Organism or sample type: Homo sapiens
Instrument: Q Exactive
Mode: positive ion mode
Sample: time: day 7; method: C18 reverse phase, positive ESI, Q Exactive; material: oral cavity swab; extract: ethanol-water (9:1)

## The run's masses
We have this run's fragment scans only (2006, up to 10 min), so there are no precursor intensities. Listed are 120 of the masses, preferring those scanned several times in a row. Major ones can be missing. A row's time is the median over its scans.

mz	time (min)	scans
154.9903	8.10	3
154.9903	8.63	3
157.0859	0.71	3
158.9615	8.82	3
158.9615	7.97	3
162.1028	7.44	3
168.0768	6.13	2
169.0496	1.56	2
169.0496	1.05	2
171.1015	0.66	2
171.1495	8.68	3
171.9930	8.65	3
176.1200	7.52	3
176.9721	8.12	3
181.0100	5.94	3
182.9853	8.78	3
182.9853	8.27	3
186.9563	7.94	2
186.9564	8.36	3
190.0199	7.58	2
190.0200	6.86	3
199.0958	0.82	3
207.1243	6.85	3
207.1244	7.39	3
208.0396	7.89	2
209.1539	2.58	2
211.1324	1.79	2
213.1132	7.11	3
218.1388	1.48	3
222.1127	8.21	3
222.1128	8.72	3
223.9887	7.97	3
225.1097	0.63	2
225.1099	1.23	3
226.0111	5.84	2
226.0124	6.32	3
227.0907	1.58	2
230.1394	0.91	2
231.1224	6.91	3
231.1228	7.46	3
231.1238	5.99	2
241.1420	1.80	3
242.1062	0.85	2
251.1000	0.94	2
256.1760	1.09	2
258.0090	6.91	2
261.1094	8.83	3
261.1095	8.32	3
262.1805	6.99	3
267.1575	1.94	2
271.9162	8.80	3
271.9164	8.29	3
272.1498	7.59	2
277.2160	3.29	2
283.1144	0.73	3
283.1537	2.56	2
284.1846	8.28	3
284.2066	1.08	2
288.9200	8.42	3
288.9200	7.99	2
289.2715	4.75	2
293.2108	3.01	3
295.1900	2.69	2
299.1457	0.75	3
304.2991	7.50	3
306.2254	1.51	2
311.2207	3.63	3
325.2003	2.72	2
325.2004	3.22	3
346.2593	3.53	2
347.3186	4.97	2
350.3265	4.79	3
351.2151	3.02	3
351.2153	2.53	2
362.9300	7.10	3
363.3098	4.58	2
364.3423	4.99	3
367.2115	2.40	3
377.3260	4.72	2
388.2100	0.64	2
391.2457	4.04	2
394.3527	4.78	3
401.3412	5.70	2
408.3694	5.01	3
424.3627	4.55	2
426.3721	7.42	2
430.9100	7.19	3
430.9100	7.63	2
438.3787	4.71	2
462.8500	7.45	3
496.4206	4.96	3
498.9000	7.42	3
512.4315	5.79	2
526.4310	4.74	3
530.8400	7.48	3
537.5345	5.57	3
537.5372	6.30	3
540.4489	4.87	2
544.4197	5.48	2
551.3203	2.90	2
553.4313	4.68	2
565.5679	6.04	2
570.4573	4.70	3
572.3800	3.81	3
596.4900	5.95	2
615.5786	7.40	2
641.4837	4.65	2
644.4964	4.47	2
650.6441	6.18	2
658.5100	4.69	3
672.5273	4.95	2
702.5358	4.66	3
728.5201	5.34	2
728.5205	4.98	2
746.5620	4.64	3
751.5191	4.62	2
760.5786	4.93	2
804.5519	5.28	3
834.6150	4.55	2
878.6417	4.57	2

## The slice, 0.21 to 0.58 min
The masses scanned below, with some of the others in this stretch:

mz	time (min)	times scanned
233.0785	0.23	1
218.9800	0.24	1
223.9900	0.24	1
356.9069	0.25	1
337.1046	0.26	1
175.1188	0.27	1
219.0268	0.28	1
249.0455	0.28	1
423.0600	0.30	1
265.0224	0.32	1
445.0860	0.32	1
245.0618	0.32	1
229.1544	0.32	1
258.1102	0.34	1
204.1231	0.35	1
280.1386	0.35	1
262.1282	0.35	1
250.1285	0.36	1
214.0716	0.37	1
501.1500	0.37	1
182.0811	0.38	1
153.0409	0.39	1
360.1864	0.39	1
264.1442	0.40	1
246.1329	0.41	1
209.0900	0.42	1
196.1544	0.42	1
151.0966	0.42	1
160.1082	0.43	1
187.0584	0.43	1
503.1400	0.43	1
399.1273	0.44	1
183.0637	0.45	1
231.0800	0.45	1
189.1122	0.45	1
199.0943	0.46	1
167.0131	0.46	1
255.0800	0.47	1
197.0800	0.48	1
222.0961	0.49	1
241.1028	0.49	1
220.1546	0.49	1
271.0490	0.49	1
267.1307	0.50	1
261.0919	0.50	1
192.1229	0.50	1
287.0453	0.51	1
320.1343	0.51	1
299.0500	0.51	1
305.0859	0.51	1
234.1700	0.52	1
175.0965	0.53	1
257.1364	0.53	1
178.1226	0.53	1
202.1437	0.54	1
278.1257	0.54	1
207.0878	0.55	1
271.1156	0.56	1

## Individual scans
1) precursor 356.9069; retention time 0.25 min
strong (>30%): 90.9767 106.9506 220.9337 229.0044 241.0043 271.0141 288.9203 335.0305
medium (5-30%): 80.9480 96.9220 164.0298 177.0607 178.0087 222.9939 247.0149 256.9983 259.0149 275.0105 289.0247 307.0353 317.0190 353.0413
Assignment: Reads as inorganic or metal-containing ion. This scan alone may not settle the call.

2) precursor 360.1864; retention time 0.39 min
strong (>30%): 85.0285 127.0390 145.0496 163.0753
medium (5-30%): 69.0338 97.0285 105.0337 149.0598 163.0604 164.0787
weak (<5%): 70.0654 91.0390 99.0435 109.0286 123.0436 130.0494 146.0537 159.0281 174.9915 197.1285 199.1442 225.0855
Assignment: Ion C13H30NO10+, likely [M+NH4]+ of C13H26O10; structure open. This scan alone may not settle the call.
Peaks:
  m/z 163.0753 C10H11O2+
  m/z 163.0604 C6H11O5+
  m/z 149.0598 C9H9O2+
  m/z 145.0496 C6H9O4+
  m/z 127.0390 C6H7O3+
  m/z 105.0337 C7H5O+
  m/z 97.0285 C5H5O2+
  m/z 85.0285 C4H5O2+
  m/z 69.0338 C4H5O+

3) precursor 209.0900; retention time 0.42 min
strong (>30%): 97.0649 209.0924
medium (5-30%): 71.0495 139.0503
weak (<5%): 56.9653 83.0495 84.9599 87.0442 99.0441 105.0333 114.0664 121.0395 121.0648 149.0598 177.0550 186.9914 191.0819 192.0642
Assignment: Ion C10H13N2O3+, likely [M+H]+ of C10H12N2O3; structure open.
Peaks:
  m/z 209.0924 C10H13N2O3+ (precursor)
  m/z 139.0503 C6H7N2O2+
  m/z 97.0649 C6H9O+
  m/z 71.0495 C4H7O+

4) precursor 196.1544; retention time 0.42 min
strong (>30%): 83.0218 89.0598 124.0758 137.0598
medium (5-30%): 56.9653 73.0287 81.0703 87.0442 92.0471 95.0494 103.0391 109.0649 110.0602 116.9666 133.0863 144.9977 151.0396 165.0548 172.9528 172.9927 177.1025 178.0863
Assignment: Ion formula C8H22NO4+; adduct and structure open. This scan alone may not settle the call.

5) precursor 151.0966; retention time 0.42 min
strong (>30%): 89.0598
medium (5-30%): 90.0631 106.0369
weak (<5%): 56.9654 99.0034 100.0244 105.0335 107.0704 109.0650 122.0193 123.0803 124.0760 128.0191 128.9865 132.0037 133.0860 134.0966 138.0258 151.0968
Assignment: Ion C6H15O4+, likely [M+H]+ of C6H14O4; structure open. This scan alone may not settle the call.
Peaks:
  m/z 151.0968 C6H15O4+ (precursor)
  m/z 89.0598 C4H9O2+
Ranked candidates for C6H14O4 [M+H]+:
  0.42 Triethylene glycol, OCCOCCOCCO
  0.58 none of these

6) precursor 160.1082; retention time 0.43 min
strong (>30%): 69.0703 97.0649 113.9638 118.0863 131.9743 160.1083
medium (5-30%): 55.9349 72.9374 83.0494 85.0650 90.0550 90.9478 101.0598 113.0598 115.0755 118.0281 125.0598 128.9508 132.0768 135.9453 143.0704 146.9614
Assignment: Ion C6H14N3O2+, likely [M+H]+ of C6H13N3O2; structure open.

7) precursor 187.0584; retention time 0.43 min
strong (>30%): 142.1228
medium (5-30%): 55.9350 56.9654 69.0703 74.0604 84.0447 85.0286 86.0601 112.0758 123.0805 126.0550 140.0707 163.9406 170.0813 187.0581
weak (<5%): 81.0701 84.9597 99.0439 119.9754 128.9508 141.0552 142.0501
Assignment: Tentative composition C6H12NaO5+. This spectrum alone may not be enough to confirm it. Much of the strong signal is not assigned to this ion.

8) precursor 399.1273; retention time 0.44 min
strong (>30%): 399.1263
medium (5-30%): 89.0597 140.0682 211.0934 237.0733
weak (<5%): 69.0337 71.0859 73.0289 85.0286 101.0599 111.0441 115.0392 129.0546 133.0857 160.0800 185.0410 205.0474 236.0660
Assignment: Ion C16H24NaO10+, likely [M+Na]+ of C16H24O10; structure open.
Peaks:
  m/z 399.1263 C16H24NaO10+ (precursor)
  m/z 237.0733 C10H14NaO5+
  m/z 236.0660 C10H13NaO5+•
  m/z 211.0934 C9H16NaO4+
  m/z 205.0474 C9H10NaO4+
  m/z 185.0410 C6H10NaO5+
  m/z 133.0857 C6H13O3+
  m/z 129.0546 C6H9O3+
  m/z 115.0392 C5H7O3+
  m/z 111.0441 C6H7O2+
  m/z 101.0599 C5H9O2+
  m/z 89.0597 C4H9O2+
  m/z 85.0286 C4H5O2+
  m/z 73.0289 C3H5O2+
  m/z 71.0859 C5H11+
  m/z 69.0337 C4H5O+

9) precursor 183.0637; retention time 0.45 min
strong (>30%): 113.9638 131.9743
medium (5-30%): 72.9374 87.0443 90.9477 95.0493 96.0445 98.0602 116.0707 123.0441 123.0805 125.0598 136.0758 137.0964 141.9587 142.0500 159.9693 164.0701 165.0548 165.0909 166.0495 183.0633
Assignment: Tentative composition C7H12NaO4+. Another ion of the same compound would help confirm this. Much of the strong signal is not assigned to this ion.

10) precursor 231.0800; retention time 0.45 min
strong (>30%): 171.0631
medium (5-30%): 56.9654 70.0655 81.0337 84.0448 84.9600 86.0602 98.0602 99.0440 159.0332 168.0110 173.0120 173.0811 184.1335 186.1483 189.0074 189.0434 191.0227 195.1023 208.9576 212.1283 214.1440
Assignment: Mass differences fit HCl to 195.1023. Fragments with one fitting formula: 86.0602 C4H8NO+, 84.0448 C4H6NO+, 70.0655 C4H8N+. Often a marker: 70.0655 (proline immonium); isomers are possible.

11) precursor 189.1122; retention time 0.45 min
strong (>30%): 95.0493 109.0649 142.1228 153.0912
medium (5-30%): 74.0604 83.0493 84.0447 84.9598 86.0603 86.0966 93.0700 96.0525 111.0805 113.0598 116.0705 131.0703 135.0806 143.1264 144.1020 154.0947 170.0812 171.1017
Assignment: Ion C9H17O4+, likely [M+H]+ of C9H16O4; structure open.
Peaks:
  m/z 171.1017 C9H15O3+
  m/z 153.0912 C9H13O2+
  m/z 135.0806 C9H11O+
  m/z 131.0703 C6H11O3+
  m/z 113.0598 C6H9O2+
  m/z 111.0805 C7H11O+
  m/z 109.0649 C7H9O+
  m/z 95.0493 C6H7O+
  m/z 93.0700 C7H9+
  m/z 83.0493 C5H7O+

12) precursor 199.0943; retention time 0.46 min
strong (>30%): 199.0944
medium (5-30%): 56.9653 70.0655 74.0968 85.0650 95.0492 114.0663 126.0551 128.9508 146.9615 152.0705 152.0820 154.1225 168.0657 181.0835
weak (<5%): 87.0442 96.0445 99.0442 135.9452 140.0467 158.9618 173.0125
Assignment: Mass differences fit H2O to 181.0835. Fragments with one fitting formula: 87.0442 C4H7O2+, 70.0655 C4H8N+. Often a marker: 70.0655 (proline immonium); isomers are possible.

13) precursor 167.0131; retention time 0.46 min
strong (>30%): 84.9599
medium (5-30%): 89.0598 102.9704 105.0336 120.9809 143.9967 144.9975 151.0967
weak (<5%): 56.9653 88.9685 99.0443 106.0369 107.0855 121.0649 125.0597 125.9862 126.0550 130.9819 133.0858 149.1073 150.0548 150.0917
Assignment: Reads as inorganic or metal-containing ion.

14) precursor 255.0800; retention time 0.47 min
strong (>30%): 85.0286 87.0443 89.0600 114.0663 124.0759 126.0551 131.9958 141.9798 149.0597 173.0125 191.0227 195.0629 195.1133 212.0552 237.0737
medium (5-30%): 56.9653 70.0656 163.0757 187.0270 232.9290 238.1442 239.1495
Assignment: Fragments with one fitting formula: 89.0600 C4H9O2+, 87.0443 C4H7O2+, 85.0286 C4H5O2+, 70.0656 C4H8N+. Often a marker: 89.0600 (polyethylene glycol unit), 70.0656 (proline immonium); isomers are possible.

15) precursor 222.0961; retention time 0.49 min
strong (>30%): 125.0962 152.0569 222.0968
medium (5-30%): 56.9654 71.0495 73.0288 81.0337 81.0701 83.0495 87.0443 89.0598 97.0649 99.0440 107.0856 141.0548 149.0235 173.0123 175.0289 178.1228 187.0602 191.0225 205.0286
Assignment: Tentative composition C8H16NO6+. This scan alone may not settle the call.

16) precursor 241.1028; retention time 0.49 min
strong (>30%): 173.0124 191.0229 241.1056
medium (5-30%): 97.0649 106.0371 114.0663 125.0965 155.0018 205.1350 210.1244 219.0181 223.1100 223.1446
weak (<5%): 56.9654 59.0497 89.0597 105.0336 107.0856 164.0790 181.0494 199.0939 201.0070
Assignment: Fragments with one fitting formula: 89.0597 C4H9O2+, 59.0497 C3H7O+.

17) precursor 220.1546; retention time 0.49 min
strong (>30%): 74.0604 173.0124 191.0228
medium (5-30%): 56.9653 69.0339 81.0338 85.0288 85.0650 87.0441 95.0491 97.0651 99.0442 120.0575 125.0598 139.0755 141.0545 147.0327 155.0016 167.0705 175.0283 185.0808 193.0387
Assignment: Ion formula C10H22NO4+; adduct and structure open. This scan alone may not settle the call. Much of the strong signal is not assigned to this ion.

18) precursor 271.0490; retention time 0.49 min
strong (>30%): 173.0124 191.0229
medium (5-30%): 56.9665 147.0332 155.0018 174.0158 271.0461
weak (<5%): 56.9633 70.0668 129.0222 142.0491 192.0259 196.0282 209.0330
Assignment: Reads as metal adduct ion.

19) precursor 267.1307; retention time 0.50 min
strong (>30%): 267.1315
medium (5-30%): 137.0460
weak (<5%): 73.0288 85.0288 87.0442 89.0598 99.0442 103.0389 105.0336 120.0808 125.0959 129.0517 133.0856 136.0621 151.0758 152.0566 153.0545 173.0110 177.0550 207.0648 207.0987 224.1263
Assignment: Ion C11H20N2NaO4+, likely [M+Na]+ of C11H20N2O4; structure open. Another ion of the same compound would help confirm this.
Peaks:
  m/z 267.1315 C11H20N2NaO4+ (precursor)
  m/z 224.1263 C10H19NNaO3+
  m/z 207.0987 C10H16NaO3+
  m/z 153.0545 C8H9O3+
  m/z 151.0758 C9H11O2+
  m/z 133.0856 C6H13O3+
  m/z 129.0517 C4H10NaO3+
  m/z 125.0959 C8H13O+
  m/z 120.0808 C8H10N+
  m/z 105.0336 C7H5O+
  m/z 103.0389 C4H7O3+
  m/z 99.0442 C5H7O2+
  m/z 89.0598 C4H9O2+
  m/z 87.0442 C4H7O2+
  m/z 85.0288 C4H5O2+
  m/z 73.0288 C3H5O2+

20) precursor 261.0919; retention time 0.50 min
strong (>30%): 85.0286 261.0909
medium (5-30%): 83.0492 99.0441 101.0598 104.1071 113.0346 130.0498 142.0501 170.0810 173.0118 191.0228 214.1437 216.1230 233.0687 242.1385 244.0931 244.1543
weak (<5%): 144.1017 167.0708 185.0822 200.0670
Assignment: Fragments with one fitting formula: 142.0501 C6H8NO3+, 130.0498 C5H8NO3+, 113.0346 C4H5N2O2+, 104.1071 C5H14NO+, 85.0286 C4H5O2+.

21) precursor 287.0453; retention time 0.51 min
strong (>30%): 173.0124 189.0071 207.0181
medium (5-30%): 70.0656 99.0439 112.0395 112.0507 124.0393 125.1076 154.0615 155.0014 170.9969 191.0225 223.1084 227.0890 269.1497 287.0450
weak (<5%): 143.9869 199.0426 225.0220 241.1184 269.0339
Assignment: Fragments with one fitting formula: 112.0395 C5H6NO2+, 70.0656 C4H8N+. Formula candidates: C9H11N4O5S+, score 0.17.

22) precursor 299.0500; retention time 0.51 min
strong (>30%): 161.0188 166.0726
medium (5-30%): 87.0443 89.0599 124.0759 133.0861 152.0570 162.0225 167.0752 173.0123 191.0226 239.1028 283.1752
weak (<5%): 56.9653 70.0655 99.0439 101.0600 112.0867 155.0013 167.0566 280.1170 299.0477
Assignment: Fragments with one fitting formula: 89.0599 C4H9O2+, 87.0443 C4H7O2+.

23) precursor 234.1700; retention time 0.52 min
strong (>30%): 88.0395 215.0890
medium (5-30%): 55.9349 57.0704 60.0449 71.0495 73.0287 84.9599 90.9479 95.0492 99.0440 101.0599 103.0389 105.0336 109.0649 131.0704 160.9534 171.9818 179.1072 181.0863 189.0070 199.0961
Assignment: Ion C11H24NO4+, likely [M+H]+ of C11H23NO4; structure open. This scan alone may not settle the call.
Peaks:
  m/z 131.0704 C6H11O3+
  m/z 109.0649 C7H9O+
  m/z 105.0336 C7H5O+
  m/z 103.0389 C4H7O3+
  m/z 101.0599 C5H9O2+
  m/z 99.0440 C5H7O2+
  m/z 95.0492 C6H7O+
  m/z 88.0395 C3H6NO2+
  m/z 73.0287 C3H5O2+
  m/z 71.0495 C4H7O+
  m/z 60.0449 C2H6NO+
  m/z 57.0704 C4H9+

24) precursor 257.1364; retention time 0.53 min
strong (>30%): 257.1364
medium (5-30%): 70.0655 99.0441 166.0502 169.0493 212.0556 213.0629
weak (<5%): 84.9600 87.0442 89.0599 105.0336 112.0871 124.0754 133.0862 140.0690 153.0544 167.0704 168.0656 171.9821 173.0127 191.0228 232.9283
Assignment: Fragments with one fitting formula: 89.0599 C4H9O2+, 87.0442 C4H7O2+, 70.0655 C4H8N+. Often a marker: 89.0599 (polyethylene glycol unit), 70.0655 (proline immonium); isomers are possible.

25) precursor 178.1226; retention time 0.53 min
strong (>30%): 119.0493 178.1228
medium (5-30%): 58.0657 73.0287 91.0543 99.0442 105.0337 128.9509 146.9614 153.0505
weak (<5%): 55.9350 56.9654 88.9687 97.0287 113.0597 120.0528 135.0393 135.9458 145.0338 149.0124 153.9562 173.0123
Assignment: Ion C11H16NO+, likely [M]+ of C11H16NO; structure open.
Peaks:
  m/z 178.1228 C11H16NO+ (precursor)
  m/z 119.0493 C8H7O+
  m/z 105.0337 C7H5O+
  m/z 91.0543 C7H7+
  m/z 58.0657 C3H8N+
Ranked candidates for C11H16NO [M]+:
  0.50 trimethyl(phenacyl)azanium, C[N+](C)(C)CC(=O)c1ccccc1
  0.50 none of these

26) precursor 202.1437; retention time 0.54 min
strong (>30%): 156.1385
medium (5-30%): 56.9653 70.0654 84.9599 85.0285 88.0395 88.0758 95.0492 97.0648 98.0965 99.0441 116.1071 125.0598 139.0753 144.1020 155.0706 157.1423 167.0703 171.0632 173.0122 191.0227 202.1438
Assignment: Ion C10H20NO3+, likely [M+H]+ of C10H19NO3; structure open.
Peaks:
  m/z 202.1438 C10H20NO3+ (precursor)
  m/z 156.1385 C9H18NO+
  m/z 144.1020 C7H14NO2+
  m/z 139.0753 C8H11O2+
  m/z 125.0598 C7H9O2+
  m/z 116.1071 C6H14NO+
  m/z 99.0441 C5H7O2+
  m/z 98.0965 C6H12N+
  m/z 97.0648 C6H9O+
  m/z 95.0492 C6H7O+
  m/z 88.0758 C4H10NO+
  m/z 88.0395 C3H6NO2+
  m/z 85.0285 C4H5O2+
  m/z 70.0654 C4H8N+

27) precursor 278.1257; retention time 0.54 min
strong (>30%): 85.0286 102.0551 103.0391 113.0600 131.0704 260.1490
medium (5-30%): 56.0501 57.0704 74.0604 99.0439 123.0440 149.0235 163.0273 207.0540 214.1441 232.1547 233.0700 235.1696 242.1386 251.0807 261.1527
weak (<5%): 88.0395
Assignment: Fragments with one fitting formula: 103.0391 C4H7O3+, 102.0551 C4H8NO2+, 85.0286 C4H5O2+, 74.0604 C3H8NO+, 57.0704 C4H9+, 56.0501 C3H6N+.

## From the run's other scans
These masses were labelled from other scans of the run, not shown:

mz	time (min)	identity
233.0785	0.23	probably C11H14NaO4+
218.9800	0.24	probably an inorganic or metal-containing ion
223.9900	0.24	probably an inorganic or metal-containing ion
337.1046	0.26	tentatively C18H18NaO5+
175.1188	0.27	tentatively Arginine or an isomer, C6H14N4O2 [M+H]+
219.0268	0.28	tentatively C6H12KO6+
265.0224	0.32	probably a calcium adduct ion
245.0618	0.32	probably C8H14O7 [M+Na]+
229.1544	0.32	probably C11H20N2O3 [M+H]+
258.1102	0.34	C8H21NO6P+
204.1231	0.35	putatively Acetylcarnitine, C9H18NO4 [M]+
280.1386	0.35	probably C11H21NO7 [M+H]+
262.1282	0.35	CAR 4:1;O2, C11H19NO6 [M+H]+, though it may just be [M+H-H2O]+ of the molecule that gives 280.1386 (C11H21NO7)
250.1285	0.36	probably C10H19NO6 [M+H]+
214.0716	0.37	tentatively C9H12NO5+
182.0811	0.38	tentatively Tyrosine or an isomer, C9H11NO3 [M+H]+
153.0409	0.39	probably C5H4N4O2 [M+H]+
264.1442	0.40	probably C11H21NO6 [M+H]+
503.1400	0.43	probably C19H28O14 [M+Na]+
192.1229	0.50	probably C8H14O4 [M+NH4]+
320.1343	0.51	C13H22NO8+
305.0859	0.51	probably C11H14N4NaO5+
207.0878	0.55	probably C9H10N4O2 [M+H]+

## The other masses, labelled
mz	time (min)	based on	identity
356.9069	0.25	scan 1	probably an inorganic or metal-containing ion
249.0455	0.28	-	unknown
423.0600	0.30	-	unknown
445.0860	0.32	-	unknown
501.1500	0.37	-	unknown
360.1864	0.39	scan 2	probably C13H26O10 [M+NH4]+
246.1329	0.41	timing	probably [M+H-H2O]+ of the molecule that gives 264.1442 (C11H21NO6)
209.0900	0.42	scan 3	probably C10H12N2O3 [M+H]+
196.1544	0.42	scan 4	probably C8H22NO4+
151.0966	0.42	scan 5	probably C6H14O4 [M+H]+
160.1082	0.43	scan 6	probably C6H13N3O2 [M+H]+
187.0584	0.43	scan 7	tentatively C6H12NaO5+ (the spectrum may be mixed)
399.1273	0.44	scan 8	probably C16H24O10 [M+Na]+
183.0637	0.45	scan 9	tentatively C7H12NaO4+ (the spectrum may be mixed)
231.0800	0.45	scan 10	unknown
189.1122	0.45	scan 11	probably C9H16O4 [M+H]+
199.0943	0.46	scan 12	unknown
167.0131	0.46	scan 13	probably an inorganic or metal-containing ion
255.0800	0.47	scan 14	unknown
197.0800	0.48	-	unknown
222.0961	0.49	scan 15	tentatively C8H16NO6+
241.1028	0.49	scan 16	unknown
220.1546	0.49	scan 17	probably C10H22NO4+ (the spectrum may be mixed)
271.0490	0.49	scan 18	probably a metal adduct ion
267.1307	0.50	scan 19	probably C11H20N2O4 [M+Na]+
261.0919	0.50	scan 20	unknown
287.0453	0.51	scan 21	unknown
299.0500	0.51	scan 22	unknown
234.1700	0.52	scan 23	probably C11H23NO4 [M+H]+
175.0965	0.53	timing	probably [M+H]+ of the molecule that gives 192.1229 (C8H14O4)
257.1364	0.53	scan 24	unknown
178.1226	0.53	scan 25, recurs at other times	probably C11H16NO [M]+ (perhaps background, or a peak's tail)
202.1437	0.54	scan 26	probably C10H19NO3 [M+H]+
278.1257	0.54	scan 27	unknown
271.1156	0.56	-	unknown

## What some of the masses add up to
- At 0.40 min, 2 masses probably come from one molecule, C11H21NO6: 264.1442 [M+H]+ and 246.1329 [M+H-H2O]+.
- At 0.50 min, 2 masses probably come from one molecule, C8H14O4: 192.1229 [M+NH4]+ and 175.0965 [M+H]+.